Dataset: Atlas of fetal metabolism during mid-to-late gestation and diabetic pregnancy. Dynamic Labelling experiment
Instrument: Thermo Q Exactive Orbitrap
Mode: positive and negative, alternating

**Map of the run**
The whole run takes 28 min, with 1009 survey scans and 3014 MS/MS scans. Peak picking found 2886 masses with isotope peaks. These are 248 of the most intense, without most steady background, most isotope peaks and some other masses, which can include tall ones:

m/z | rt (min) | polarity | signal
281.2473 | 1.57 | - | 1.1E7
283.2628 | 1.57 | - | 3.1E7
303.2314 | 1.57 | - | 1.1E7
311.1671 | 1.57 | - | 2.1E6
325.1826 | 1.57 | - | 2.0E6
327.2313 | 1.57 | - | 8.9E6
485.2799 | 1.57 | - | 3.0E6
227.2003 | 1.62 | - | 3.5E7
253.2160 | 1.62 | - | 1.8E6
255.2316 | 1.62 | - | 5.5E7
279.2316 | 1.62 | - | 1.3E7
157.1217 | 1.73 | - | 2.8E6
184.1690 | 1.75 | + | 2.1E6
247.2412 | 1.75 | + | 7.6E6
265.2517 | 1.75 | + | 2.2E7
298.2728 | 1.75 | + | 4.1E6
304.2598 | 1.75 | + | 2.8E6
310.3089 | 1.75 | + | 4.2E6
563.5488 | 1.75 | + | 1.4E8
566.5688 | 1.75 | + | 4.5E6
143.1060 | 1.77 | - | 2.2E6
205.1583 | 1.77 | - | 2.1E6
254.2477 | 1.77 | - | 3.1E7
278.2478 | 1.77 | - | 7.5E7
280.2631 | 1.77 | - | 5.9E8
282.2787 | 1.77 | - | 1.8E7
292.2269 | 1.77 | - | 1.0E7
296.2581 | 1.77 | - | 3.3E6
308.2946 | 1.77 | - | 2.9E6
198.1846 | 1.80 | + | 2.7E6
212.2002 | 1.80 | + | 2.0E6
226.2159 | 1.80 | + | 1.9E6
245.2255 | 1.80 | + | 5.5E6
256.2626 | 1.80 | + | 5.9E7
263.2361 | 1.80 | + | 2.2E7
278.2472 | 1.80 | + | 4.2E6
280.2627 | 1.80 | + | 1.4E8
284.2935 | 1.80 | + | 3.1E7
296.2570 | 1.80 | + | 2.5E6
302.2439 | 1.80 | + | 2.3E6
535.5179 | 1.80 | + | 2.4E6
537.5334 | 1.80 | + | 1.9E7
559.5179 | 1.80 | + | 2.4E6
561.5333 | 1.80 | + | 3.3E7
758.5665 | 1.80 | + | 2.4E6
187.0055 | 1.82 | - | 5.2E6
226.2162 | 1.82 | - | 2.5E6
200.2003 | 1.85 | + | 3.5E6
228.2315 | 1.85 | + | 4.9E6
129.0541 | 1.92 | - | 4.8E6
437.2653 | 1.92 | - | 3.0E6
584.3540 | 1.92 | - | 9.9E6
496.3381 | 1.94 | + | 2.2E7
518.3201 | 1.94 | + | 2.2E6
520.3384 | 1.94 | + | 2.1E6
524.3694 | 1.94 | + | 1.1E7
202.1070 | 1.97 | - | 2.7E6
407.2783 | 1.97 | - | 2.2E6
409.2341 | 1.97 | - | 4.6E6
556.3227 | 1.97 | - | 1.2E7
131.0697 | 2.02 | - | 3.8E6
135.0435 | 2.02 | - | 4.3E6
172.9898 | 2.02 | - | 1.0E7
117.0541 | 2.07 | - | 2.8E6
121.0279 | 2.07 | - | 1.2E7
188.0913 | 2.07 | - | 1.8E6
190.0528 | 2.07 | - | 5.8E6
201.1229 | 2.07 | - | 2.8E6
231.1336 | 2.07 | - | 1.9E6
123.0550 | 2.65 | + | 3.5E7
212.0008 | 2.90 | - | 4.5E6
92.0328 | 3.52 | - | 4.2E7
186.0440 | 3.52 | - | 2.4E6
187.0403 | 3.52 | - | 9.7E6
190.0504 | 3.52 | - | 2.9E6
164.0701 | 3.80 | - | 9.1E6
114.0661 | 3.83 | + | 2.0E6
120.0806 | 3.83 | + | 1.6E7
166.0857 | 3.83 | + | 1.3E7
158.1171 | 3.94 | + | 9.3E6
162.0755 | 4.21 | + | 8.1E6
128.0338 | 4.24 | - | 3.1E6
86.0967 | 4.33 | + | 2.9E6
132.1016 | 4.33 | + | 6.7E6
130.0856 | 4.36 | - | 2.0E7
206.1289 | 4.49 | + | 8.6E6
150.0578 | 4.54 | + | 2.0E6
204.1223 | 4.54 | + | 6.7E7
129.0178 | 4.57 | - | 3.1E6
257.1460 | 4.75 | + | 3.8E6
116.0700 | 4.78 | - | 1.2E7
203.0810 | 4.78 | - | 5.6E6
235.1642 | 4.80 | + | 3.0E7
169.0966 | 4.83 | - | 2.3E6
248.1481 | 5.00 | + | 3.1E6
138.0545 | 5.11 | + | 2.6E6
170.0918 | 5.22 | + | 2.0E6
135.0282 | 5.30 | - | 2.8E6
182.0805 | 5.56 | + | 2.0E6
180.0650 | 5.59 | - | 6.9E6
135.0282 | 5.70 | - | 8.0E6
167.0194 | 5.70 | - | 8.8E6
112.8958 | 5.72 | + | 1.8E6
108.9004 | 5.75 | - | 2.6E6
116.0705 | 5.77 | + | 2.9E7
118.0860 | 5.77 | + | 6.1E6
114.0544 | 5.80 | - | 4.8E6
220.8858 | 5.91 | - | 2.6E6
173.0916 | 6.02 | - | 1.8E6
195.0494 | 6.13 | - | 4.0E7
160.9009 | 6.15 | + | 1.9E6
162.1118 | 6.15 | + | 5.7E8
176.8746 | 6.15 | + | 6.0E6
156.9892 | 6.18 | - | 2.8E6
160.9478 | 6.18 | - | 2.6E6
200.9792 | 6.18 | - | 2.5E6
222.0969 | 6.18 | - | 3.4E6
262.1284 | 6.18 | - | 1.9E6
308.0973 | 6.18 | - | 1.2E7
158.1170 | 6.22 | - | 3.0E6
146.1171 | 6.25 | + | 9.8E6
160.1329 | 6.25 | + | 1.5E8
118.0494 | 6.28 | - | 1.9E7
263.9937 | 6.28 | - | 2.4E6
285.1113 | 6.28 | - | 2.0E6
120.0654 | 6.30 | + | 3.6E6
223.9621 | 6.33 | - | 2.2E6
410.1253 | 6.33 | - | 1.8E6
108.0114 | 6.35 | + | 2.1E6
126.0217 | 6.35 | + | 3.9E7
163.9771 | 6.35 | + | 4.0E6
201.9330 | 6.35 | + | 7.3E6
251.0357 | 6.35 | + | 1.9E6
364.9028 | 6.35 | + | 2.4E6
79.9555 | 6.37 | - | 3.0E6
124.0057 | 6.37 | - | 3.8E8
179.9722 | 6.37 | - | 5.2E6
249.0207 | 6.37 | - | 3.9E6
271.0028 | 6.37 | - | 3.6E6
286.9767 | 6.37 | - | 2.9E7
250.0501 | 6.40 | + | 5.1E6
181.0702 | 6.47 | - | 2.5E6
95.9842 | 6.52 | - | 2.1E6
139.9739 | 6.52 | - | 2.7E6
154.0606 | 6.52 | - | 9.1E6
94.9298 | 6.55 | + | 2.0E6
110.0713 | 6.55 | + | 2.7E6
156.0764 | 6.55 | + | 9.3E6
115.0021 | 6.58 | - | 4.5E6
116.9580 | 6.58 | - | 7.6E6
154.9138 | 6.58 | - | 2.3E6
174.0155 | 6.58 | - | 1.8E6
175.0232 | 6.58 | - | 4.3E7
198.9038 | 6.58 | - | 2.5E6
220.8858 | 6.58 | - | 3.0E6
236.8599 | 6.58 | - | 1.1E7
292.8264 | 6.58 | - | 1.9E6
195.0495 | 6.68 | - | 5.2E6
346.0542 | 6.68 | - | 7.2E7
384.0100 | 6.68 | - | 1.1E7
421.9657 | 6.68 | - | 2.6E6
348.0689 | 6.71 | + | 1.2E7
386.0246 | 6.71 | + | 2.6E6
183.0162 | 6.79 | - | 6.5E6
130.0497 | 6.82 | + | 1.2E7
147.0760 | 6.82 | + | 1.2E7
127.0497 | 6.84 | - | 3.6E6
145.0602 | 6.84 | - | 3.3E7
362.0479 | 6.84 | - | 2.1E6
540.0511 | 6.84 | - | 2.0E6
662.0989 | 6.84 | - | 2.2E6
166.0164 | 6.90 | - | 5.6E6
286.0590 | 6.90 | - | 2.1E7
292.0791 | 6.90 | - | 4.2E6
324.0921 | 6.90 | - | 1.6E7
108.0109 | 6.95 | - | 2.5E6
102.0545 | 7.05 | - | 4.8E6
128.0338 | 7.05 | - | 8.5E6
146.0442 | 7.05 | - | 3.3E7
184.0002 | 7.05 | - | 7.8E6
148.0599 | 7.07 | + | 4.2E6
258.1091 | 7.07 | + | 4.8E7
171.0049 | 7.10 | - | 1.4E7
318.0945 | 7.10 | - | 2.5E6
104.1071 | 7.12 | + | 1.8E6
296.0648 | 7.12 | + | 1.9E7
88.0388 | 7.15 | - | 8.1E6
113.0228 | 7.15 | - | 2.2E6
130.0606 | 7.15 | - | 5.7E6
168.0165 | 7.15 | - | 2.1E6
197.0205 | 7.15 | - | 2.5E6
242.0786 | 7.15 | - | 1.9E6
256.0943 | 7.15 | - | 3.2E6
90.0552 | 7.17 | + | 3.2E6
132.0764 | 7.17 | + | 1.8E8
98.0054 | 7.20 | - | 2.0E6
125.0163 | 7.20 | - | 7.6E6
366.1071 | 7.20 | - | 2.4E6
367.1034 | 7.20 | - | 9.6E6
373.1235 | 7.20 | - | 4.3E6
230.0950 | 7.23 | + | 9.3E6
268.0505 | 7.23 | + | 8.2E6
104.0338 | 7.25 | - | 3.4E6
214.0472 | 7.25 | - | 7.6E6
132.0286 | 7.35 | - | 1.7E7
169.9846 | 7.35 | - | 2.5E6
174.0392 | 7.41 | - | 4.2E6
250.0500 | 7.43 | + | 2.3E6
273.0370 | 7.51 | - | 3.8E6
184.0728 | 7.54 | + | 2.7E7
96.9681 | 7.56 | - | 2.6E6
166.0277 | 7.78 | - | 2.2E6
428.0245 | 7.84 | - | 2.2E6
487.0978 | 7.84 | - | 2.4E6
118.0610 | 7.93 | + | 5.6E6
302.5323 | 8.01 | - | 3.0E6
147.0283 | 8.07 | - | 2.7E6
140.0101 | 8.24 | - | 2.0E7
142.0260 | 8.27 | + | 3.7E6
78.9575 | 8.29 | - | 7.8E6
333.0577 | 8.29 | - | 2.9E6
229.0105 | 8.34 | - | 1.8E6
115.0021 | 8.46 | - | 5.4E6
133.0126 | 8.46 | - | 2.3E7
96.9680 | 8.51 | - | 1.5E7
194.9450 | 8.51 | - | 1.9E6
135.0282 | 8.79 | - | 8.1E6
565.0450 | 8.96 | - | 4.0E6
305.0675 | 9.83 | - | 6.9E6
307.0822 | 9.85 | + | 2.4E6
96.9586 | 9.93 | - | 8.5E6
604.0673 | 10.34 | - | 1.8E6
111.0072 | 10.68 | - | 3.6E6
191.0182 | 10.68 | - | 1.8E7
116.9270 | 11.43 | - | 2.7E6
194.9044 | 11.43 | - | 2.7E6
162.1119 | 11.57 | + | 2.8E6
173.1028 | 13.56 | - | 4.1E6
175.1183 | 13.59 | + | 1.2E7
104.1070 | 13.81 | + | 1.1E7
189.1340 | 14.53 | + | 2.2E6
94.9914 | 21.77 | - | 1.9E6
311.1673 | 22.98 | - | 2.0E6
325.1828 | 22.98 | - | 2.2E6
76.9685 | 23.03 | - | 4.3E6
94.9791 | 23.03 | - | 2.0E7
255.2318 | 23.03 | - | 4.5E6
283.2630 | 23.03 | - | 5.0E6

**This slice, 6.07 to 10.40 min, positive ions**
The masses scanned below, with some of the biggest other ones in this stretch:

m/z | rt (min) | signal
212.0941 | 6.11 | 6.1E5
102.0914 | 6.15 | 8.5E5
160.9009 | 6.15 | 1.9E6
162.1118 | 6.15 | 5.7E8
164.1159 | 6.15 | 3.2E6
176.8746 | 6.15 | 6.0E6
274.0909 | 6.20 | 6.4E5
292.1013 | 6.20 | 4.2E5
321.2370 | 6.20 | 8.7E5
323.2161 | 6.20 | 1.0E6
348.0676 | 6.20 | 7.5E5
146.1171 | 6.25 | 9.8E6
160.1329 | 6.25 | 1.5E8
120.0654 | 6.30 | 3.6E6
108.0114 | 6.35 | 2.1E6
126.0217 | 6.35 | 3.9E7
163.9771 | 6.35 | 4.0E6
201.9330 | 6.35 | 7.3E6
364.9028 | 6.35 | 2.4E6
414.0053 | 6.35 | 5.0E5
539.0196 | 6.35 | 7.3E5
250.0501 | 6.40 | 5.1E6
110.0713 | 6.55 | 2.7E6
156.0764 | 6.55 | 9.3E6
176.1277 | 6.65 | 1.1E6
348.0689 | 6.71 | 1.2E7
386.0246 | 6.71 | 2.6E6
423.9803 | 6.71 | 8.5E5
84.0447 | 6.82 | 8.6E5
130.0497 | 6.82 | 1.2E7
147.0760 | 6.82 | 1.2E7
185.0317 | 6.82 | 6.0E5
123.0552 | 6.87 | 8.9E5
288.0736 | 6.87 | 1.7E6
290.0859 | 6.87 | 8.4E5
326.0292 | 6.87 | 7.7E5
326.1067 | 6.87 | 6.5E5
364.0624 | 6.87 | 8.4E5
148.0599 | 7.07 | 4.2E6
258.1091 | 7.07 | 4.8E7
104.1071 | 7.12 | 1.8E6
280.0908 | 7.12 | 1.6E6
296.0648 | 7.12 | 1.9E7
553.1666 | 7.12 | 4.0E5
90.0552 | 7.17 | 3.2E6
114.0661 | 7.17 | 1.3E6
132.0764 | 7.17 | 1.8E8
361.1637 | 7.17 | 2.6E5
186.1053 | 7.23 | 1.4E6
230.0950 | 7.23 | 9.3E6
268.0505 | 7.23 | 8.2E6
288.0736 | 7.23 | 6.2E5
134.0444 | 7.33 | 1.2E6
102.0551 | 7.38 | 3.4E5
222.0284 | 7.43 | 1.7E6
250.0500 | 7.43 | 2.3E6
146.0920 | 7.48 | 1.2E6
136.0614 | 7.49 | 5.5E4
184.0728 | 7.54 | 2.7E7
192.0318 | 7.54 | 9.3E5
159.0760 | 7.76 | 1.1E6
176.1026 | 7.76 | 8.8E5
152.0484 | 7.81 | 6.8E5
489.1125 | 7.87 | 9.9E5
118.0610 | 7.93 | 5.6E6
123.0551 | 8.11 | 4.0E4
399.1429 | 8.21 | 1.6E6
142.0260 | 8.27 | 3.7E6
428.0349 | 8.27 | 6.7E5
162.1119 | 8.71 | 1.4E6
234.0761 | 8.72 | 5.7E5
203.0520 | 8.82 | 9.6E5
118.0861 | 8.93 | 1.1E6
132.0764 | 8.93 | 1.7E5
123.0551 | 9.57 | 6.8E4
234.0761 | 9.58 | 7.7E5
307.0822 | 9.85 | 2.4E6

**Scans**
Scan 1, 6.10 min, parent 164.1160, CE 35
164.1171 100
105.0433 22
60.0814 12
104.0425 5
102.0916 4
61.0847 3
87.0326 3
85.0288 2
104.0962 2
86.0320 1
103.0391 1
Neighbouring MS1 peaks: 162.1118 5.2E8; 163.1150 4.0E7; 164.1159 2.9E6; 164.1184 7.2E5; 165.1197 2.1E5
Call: Neutral losses: C3H9N to 105.0433. Low-mass fragments fit 102.0916 C5H12NO+, 60.0814 C3H10N+.

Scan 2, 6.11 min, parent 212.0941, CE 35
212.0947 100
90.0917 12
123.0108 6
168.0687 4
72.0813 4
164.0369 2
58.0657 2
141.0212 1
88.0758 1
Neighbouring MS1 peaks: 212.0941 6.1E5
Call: The ion is C7H18NO4S+.
Peak formulas, by exact mass: 58.0657 = C3H8N+ (loss of C4H10O4S); 72.0813 = C4H10N+ (loss of C3H8O4S); 88.0758 = C4H10NO+ (loss of C3H8O3S); 90.0917 = C4H12NO+ (loss of C3H6O3S); 123.0108 = C3H7O3S+ (loss of C4H11NO); 141.0212 = C3H9O4S+ (loss of C4H9N); 164.0369 = C5H10NO3S+; 168.0687 = C5H14NO3S+ (loss of C2H4O); 212.0947 = C7H18NO4S+ (precursor)

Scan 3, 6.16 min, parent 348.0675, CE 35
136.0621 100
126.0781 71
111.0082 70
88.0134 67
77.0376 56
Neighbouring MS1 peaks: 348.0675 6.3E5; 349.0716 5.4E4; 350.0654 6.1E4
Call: The ion is C11H19KNO9+. This ion alone may not settle the call. Some main peaks are unassigned, so the spectrum may be mixed.

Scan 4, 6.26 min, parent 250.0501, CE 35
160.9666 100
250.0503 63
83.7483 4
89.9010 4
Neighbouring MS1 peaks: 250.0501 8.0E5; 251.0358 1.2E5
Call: The ion is C7H17KNO4S+. This ion alone may not settle the call.
Peak formulas, by exact mass: 160.9666 = C3H6KO3S+ (loss of C4H11NO); 250.0503 = C7H17KNO4S+ (precursor)

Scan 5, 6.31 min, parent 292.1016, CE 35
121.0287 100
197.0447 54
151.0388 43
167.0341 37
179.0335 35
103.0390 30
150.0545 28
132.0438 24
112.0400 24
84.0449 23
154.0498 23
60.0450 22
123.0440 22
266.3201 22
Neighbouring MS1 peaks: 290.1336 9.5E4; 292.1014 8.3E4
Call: The ion is C11H18NO8+. Class: Organooxygen compounds.
Peak formulas, by exact mass: 60.0450 = C2H6NO+; 84.0449 = C4H6NO+; 103.0390 = C4H7O3+ (loss of C7H11NO5); 112.0400 = C5H6NO2+ (loss of C6H12O6); 121.0287 = C7H5O2+; 123.0440 = C7H7O2+ (loss of C4H11NO6); 132.0438 = C8H6NO+; 150.0545 = C8H8NO2+; 151.0388 = C8H7O3+; 154.0498 = C7H8NO3+ (loss of C4H10O5); 167.0341 = C8H7O4+; 179.0335 = C9H7O4+; 197.0447 = C9H9O5+

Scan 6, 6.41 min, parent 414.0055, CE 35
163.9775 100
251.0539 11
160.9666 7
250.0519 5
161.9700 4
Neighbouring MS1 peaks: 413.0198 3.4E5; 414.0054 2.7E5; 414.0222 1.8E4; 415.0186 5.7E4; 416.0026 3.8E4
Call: Reads as inorganic or metal-containing ion.

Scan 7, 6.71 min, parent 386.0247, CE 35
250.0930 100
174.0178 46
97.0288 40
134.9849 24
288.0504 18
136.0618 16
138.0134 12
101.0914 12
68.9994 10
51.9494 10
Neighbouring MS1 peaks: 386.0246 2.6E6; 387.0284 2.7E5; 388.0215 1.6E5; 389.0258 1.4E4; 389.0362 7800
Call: The ion is C10H14KN5O7P+.
Peak formulas, by exact mass: 97.0288 = C5H5O2+; 136.0618 = C5H6N5+

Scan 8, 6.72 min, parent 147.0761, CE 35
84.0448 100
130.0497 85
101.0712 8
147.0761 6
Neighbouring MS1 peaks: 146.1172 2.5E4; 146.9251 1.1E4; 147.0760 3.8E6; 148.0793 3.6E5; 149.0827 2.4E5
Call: Best structure, with high confidence: Glutamine, NC(=O)CCC(N)C(=O)O (C5H10N2O3, [M+H]+). Class: Carboxylic acids and derivatives.
Possible structures for C5H10N2O3 [M+H]+ (probability): Glutamine, NC(=O)CCC(N)C(=O)O: 91%; other: 9%
Peak formulas, by exact mass: 84.0448 = C4H6NO+ (loss of CH5NO2); 101.0712 = C4H9N2O+ (loss of CH2O2); 130.0497 = C5H8NO3+ (loss of NH3); 147.0761 = C5H11N2O3+ (precursor)

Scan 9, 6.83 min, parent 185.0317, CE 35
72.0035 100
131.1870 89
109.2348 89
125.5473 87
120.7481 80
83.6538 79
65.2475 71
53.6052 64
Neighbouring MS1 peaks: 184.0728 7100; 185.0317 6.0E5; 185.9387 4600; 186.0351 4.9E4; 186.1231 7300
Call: Appears at about the same time as scan 8, and together they fit one molecule, C5H10N2O3, as [M+H]+ there and [M+K]+ here. So this ion is probably C5H10KN2O3+.

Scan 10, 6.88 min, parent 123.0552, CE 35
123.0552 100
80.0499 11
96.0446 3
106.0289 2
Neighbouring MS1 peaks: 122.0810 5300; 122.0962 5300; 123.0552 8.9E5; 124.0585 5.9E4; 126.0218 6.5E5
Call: Tentatively Nicotinamide, NC(=O)c1cccnc1 (C6H6N2O, [M+H]+).
Possible structures for C6H6N2O [M+H]+ (probability): Nicotinamide, NC(=O)c1cccnc1: 54%; other: 46%
Peak formulas, by exact mass: 80.0499 = C5H6N+ (loss of HNCO); 96.0446 = C5H6NO+ (loss of HCN); 106.0289 = C6H4NO+ (loss of NH3); 123.0552 = C6H7N2O+ (precursor)

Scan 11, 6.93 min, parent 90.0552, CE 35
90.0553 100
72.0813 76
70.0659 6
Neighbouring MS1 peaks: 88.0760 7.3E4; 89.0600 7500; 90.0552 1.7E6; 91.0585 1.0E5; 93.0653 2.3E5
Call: The ion is C3H8NO2+.

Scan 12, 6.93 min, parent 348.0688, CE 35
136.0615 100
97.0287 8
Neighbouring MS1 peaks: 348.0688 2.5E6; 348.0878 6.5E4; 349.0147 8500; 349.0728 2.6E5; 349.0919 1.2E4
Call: Tentatively adenosine 5'-monophosphate, Nc1ncnc2c1ncn2C1OC(COP(=O)(O)O)C(O)C1O or a related isomer (C10H14N5O7P, [M+H]+).
Possible structures for C10H14N5O7P [M+H]+ (probability): adenosine 5'-monophosphate, Nc1ncnc2c1ncn2C1OC(COP(=O)(O)O)C(O)C1O: 44%; 2'-Adenylic acid, Nc1ncnc2c1ncn2C1OC(CO)C(O)C1OP(=O)(O)O: 11%; 7-(5-O-phosphono-ribofuranosyl)-7H-purin-2-amine, N=c1nc2ncn(C3OC(COP(=O)(O)O)C(O)C3O)c2c[nH]1: 4%; 3'-AMP, Nc1ncnc2c1ncn2C1OC(CO)C(OP(=O)(O)O)C1O: 3%; other: 38%
Peak formulas, by exact mass: 97.0287 = C5H5O2+; 136.0615 = C5H6N5+

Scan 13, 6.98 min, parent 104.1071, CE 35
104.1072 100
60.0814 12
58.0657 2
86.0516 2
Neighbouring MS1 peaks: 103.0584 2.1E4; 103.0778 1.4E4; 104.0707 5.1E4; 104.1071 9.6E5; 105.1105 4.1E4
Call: Likely Choline, C[N+](C)(C)CCO (C5H14NO, [M]+). This scan alone may not settle the call.
Possible structures for C5H14NO [M]+ (probability): Choline, C[N+](C)(C)CCO: 87%; other: 13%
Peak formulas, by exact mass: 58.0657 = C3H8N+ dimethyliminium; 60.0814 = C3H10N+ protonated trimethylamine; 104.1072 = C5H14NO+ (precursor)

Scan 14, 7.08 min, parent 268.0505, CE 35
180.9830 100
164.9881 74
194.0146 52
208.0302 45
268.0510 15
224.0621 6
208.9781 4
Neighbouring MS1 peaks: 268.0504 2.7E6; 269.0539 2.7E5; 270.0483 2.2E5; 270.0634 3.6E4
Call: Likely Ergothioneine, C[N+](C)(C)C(Cc1cnc([S-])[nH]1)C(=O)O (C9H15N3O2S, [M+K]+). This ion alone may not settle the call.
Peak formulas, by exact mass: 164.9881 = C5H6KN2S+ (loss of C4H9NO2); 180.9830 = C5H6KN2OS+ (loss of C4H9NO); 194.0146 = C6H9KN3S+ (loss of C3H6O2); 208.0302 = C7H11KN3S+ (loss of C2H4O2); 208.9781 = C6H6KN2O2S+ (loss of C3H9N); 224.0621 = C8H15KN3S+ (loss of CO2); 268.0510 = C9H15KN3O2S+ (precursor)

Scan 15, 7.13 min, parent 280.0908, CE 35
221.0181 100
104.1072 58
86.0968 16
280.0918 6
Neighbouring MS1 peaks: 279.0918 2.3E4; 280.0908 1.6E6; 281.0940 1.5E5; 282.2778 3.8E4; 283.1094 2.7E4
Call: Best structure, with high confidence: Glycero-3-phosphocholine, C[N+](C)(C)CCOP(=O)([O-])OCC(O)CO (C8H20NO6P, [M+Na]+).
Possible structures for C8H20NO6P [M+Na]+ (probability): Glycero-3-phosphocholine, C[N+](C)(C)CCOP(=O)([O-])OCC(O)CO: 98%; other: 2%
Peak formulas, by exact mass: 86.0968 = C5H12N+ (loss of C3H8NaO6P); 104.1072 = C5H14NO+ choline; 221.0181 = C5H11NaO6P+ (loss of C3H9N); 280.0918 = C8H20NNaO6P+ (precursor)

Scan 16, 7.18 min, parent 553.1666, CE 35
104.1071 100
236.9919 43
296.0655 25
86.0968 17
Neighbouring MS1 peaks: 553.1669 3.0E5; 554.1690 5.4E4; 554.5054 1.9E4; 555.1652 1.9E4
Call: Elutes with scan 15, and together they fit one molecule, C8H20NO6P, as [M+Na]+ there and [2M+K]+ here. That would make the ion C16H40KN2O12P2+.
Peak formulas, by exact mass: 86.0968 = C5H12N+; 104.1071 = C5H14NO+

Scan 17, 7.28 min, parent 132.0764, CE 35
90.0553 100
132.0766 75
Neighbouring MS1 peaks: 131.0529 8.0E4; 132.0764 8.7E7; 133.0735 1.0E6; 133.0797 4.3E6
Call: Likely Creatine, CN(CC(=O)O)C(=N)N (C4H9N3O2, [M+H]+).
Possible structures for C4H9N3O2 [M+H]+ (probability): Creatine, CN(CC(=O)O)C(=N)N: 85%; other: 15%
Peak formulas, by exact mass: 90.0553 = C3H8NO2+ (loss of CH2N2); 132.0766 = C4H10N3O2+ (precursor)

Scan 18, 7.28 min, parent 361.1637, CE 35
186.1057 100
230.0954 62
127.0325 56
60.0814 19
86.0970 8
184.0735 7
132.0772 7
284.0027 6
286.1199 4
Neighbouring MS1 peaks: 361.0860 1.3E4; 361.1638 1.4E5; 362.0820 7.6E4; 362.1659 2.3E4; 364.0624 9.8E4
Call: Low-mass fragments fit 86.0970 C5H12N+, 60.0814 C3H10N+.

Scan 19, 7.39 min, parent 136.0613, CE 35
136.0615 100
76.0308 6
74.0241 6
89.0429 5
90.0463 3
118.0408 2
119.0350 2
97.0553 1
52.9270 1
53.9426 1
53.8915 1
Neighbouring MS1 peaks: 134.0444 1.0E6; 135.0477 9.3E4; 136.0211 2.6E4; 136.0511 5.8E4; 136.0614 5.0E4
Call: Tentative composition C5H6N5+. The spectrum may be mixed.

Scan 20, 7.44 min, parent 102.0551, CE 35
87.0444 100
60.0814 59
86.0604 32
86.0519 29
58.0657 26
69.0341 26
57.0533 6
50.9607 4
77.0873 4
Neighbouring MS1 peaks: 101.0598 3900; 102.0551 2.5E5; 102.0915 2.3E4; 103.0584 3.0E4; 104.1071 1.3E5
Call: Tentative composition C4H8NO2+.

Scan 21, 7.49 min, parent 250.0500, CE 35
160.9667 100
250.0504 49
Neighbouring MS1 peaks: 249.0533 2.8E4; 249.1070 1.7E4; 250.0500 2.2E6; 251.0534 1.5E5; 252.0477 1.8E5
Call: The ion is C7H17KNO4S+. This ion alone may not settle the call.
Peak formulas, by exact mass: 160.9667 = C3H6KO3S+ (loss of C4H11NO); 250.0504 = C7H17KNO4S+ (precursor)

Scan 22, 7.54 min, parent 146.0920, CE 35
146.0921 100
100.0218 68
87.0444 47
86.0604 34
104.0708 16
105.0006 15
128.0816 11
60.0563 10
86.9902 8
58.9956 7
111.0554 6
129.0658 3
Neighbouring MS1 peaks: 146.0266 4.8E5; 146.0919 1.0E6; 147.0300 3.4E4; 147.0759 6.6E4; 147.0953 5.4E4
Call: Likely formula C5H11N3O2 ([M+H]+, ion C5H12N3O2+). Class: Carboxylic acids and derivatives.
Peak formulas, by exact mass: 86.0604 = C4H8NO+ (loss of CH4N2O); 87.0444 = C4H7O2+ (loss of CH5N3); 104.0708 = C4H10NO2+ (loss of CH2N2); 111.0554 = C5H7N2O+ (loss of H2O + NH3); 128.0816 = C5H10N3O+ (loss of H2O); 129.0658 = C5H9N2O2+ (loss of NH3); 146.0921 = C5H12N3O2+ (precursor)

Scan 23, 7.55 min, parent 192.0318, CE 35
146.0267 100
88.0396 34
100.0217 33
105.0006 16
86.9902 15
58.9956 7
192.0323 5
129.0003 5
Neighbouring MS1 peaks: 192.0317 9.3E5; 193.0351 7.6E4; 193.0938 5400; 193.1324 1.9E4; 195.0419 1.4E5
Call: Tentatively 2-methyl-1,3-thiazolidine-2,4-dicarboxylic acid, CC1(C(=O)O)NC(C(=O)O)CS1 (C6H9NO4S, [M+H]+).
Possible structures for C6H9NO4S [M+H]+ (probability): 2-methyl-1,3-thiazolidine-2,4-dicarboxylic acid, CC1(C(=O)O)NC(C(=O)O)CS1: 50%; 2-(carboxymethyl)-1,3-thiazolidine-4-carboxylic acid, O=C(O)CC1NC(C(=O)O)CS1: 8%; 2-methyl-1,3-thiazolidine-2,5-dicarboxylic acid, CC1(C(=O)O)NCC(C(=O)O)S1: 5%; thiomorpholine-3,5-dicarboxylic acid, O=C(O)C1CSCC(C(=O)O)N1: 4%; other: 33%
Peak formulas, by exact mass: 58.9956 = C2H3S+ (loss of C4H7NO4); 86.9902 = C3H3OS+ (loss of C3H7NO3); 88.0396 = C3H6NO2+ (loss of C3H4O2S); 100.0217 = C4H6NS+ (loss of C2H4O4); 105.0006 = C3H5O2S+ (loss of C3H5NO2); 129.0003 = C5H5O2S+ (loss of CH5NO2); 146.0267 = C5H8NO2S+ (loss of CH2O2); 192.0323 = C6H10NO4S+ (precursor)

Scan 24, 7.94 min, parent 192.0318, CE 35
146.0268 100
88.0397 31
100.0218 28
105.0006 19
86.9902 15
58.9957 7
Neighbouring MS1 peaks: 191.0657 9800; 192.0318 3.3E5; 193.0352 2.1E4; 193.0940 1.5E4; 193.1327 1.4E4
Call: Tentatively 2-methyl-1,3-thiazolidine-2,4-dicarboxylic acid, CC1(C(=O)O)NC(C(=O)O)CS1 (C6H9NO4S, [M+H]+).
Possible structures for C6H9NO4S [M+H]+ (probability): 2-methyl-1,3-thiazolidine-2,4-dicarboxylic acid, CC1(C(=O)O)NC(C(=O)O)CS1: 50%; 2-(carboxymethyl)-1,3-thiazolidine-4-carboxylic acid, O=C(O)CC1NC(C(=O)O)CS1: 8%; 2-methyl-1,3-thiazolidine-2,5-dicarboxylic acid, CC1(C(=O)O)NCC(C(=O)O)S1: 5%; thiomorpholine-3,5-dicarboxylic acid, O=C(O)C1CSCC(C(=O)O)N1: 4%; other: 33%
Peak formulas, by exact mass: 58.9957 = C2H3S+ (loss of C4H7NO4); 86.9902 = C3H3OS+ (loss of C3H7NO3); 88.0397 = C3H6NO2+ (loss of C3H4O2S); 100.0218 = C4H6NS+ (loss of C2H4O4); 105.0006 = C3H5O2S+ (loss of C3H5NO2); 146.0268 = C5H8NO2S+ (loss of CH2O2)

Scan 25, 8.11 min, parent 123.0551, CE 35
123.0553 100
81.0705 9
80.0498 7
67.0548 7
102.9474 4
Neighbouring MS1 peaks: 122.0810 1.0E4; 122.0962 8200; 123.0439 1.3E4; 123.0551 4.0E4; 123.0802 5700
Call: Likely formula C6H6N2O ([M+H]+, ion C6H7N2O+). This scan alone may not settle the call.
Peak formulas, by exact mass: 67.0548 = C5H7+ (loss of CN2O); 80.0498 = C5H6N+ (loss of HNCO); 123.0553 = C6H7N2O+ (precursor)

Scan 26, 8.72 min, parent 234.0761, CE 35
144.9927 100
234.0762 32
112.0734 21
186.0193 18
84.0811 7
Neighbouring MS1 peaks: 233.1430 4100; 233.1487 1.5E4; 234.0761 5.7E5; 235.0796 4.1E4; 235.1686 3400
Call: Tentatively C[N+](C)(CCO)CCCS(=O)(=O)[O-] (C7H17NO4S, [M+Na]+).
Possible structures for C7H17NO4S [M+Na]+ (probability): C[N+](C)(CCO)CCCS(=O)(=O)[O-]: 53%; other: 47%
Peak formulas, by exact mass: 84.0811 = C5H10N+; 112.0734 = C4H11NNaO+ (loss of C3H6O3S); 144.9927 = C3H6NaO3S+ (loss of C4H11NO); 234.0762 = C7H17NNaO4S+ (precursor)

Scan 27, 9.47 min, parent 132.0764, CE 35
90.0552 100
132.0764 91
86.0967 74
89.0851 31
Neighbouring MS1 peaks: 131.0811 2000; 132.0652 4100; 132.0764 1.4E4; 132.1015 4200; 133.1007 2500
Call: Likely formula C4H9N3O2 ([M+H]+, ion C4H10N3O2+).

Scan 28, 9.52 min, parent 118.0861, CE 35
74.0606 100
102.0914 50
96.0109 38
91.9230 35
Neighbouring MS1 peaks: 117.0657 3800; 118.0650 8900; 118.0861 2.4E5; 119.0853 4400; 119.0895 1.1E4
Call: The ion is C5H12NO2+.

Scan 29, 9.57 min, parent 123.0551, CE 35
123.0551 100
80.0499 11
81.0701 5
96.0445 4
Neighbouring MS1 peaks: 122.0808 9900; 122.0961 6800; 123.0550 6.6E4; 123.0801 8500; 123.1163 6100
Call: Tentatively Nicotinamide, NC(=O)c1cccnc1 or a related isomer (C6H6N2O, [M+H]+).
Possible structures for C6H6N2O [M+H]+ (probability): Nicotinamide, NC(=O)c1cccnc1: 45%; Isonicotinamide, NC(=O)c1ccncc1: 5%; other: 50%
Peak formulas, by exact mass: 80.0499 = C5H6N+ (loss of HNCO); 96.0445 = C5H6NO+ (loss of HCN); 123.0551 = C6H7N2O+ (precursor)

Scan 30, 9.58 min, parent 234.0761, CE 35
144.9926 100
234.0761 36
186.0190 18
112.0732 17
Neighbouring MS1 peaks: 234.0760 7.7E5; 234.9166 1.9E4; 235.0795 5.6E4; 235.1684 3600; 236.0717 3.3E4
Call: Tentatively C[N+](C)(CCO)CCCS(=O)(=O)[O-] (C7H17NO4S, [M+Na]+).
Possible structures for C7H17NO4S [M+Na]+ (probability): C[N+](C)(CCO)CCCS(=O)(=O)[O-]: 53%; other: 47%
Peak formulas, by exact mass: 112.0732 = C4H11NNaO+ (loss of C3H6O3S); 144.9926 = C3H6NaO3S+ (loss of C4H11NO); 234.0761 = C7H17NNaO4S+ (precursor)

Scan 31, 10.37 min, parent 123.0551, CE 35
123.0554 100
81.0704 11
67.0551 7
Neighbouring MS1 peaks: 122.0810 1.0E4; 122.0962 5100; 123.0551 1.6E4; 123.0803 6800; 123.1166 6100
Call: The ion is C6H7N2O+. This scan alone may not settle the call.

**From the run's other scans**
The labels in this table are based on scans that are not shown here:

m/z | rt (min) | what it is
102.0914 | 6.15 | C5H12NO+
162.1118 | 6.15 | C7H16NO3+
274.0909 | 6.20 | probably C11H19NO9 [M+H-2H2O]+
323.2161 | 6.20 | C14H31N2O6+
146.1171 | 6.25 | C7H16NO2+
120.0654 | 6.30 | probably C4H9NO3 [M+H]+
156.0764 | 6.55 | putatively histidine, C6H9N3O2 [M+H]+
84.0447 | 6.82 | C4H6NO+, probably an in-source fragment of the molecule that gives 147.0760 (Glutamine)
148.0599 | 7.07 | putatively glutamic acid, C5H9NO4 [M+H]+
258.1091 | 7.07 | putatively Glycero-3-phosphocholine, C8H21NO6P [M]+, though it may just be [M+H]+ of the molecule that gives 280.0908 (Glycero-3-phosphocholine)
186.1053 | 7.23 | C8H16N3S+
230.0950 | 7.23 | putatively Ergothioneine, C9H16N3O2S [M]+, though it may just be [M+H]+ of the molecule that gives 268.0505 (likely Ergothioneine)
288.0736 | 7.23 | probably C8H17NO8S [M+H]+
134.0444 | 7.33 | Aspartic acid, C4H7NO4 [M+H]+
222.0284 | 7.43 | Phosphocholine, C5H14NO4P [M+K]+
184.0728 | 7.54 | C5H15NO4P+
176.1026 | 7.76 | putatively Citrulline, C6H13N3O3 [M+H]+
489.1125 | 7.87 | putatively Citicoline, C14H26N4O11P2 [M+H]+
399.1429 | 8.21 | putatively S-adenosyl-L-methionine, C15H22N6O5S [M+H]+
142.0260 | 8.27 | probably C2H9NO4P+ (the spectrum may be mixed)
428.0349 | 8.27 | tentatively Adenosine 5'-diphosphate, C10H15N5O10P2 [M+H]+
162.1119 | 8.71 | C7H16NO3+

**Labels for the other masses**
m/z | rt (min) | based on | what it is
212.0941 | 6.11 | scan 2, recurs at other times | C7H18NO4S+ (perhaps background, or a peak's tail)
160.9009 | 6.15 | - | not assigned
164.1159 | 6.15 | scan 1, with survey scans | probably an isotope peak of 162.1118
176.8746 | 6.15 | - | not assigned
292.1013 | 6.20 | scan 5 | C11H18NO8+
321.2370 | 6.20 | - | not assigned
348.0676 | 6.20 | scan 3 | probably C11H19KNO9+ (the spectrum may be mixed)
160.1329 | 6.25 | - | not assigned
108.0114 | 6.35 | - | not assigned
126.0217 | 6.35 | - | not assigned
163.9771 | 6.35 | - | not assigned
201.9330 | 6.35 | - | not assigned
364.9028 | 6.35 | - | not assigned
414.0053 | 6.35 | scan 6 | probably an inorganic or metal-containing ion
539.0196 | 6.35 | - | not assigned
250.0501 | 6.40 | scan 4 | probably C7H17KNO4S+
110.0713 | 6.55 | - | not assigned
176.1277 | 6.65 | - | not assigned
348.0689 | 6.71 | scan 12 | tentatively adenosine 5'-monophosphate or an isomer, C10H14N5O7P [M+H]+
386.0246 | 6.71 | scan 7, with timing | probably [M+K]+ of the molecule that gives 348.0689 (tentatively adenosine 5'-monophosphate or an isomer)
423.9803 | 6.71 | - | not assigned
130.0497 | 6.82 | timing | probably [M+H-NH3]+ of the molecule that gives 147.0760 (Glutamine)
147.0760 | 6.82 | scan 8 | Glutamine, C5H10N2O3 [M+H]+
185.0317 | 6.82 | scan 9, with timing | probably [M+K]+ of the molecule that gives 147.0760 (Glutamine)
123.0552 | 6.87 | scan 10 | tentatively Nicotinamide, C6H6N2O [M+H]+
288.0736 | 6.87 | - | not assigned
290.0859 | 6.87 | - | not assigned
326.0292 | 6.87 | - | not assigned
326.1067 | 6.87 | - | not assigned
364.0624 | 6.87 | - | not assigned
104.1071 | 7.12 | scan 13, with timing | likely Choline, C5H14NO [M]+, though it may just be an in-source fragment of the molecule that gives 280.0908 (Glycero-3-phosphocholine)
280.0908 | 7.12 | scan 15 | Glycero-3-phosphocholine, C8H20NO6P [M+Na]+
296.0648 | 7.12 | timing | probably [M+K]+ of the molecule that gives 280.0908 (Glycero-3-phosphocholine)
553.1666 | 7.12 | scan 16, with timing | probably [2M+K]+ of the molecule that gives 280.0908 (Glycero-3-phosphocholine)
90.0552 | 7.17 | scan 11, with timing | C3H8NO2+, probably an in-source fragment of the molecule that gives 132.0764 (likely Creatine)
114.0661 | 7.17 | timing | probably [M+H-H2O]+ of the molecule that gives 132.0764 (likely Creatine)
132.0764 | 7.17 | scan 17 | likely Creatine, C4H9N3O2 [M+H]+
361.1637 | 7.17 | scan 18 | not assigned
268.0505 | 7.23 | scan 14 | likely Ergothioneine, C9H15N3O2S [M+K]+
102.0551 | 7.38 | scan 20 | tentatively C4H8NO2+
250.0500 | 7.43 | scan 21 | probably C7H17KNO4S+
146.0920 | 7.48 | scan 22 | probably C5H11N3O2 [M+H]+
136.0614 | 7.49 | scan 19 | tentatively C5H6N5+ (the spectrum may be mixed)
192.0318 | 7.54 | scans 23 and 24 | tentatively 2-methyl-1,3-thiazolidine-2,4-dicarboxylic acid, C6H9NO4S [M+H]+
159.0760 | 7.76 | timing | probably [M+H-NH3]+ of the molecule that gives 176.1026 (putatively Citrulline)
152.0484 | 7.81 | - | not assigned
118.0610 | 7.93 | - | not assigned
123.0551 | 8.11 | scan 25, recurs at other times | probably C6H6N2O [M+H]+ (perhaps background, or a peak's tail)
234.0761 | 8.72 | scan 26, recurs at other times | tentatively C[N+](C)(CCO)CCCS(=O)(=O)[O-], C7H17NO4S [M+Na]+, usually a lab contaminant (perhaps background, or a peak's tail)
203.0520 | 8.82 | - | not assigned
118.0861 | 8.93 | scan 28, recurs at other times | probably C5H12NO2+ (perhaps background, or a peak's tail)
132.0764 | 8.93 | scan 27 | probably C4H9N3O2 [M+H]+
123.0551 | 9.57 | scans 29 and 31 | tentatively Nicotinamide or an isomer, C6H6N2O [M+H]+
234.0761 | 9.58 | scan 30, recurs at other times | tentatively C[N+](C)(CCO)CCCS(=O)(=O)[O-], C7H17NO4S [M+Na]+, usually a lab contaminant (perhaps background, or a peak's tail)
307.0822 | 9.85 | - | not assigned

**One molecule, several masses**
- At 6.71 min, 2 masses probably come from one molecule, tentatively adenosine 5'-monophosphate or an isomer (C10H14N5O7P): 348.0689 [M+H]+ and 386.0246 [M+K]+.
- At 6.82 min, 4 masses probably come from one molecule, Glutamine (C5H10N2O3): 147.0760 [M+H]+, 185.0317 [M+K]+, 130.0497 [M+H-NH3]+ and 84.0447 fragment.
- At 7.12 min, 3 masses probably come from one molecule, Glycero-3-phosphocholine (C8H20NO6P): 280.0908 [M+Na]+, 296.0648 [M+K]+ and 553.1666 [2M+K]+.
- At 7.17 min, 3 masses probably come from one molecule, likely Creatine (C4H9N3O2): 132.0764 [M+H]+, 114.0661 [M+H-H2O]+ and 90.0552 fragment.
- At 7.76 min, 2 masses probably come from one molecule, putatively Citrulline (C6H13N3O3): 176.1026 [M+H]+ and 159.0760 [M+H-NH3]+.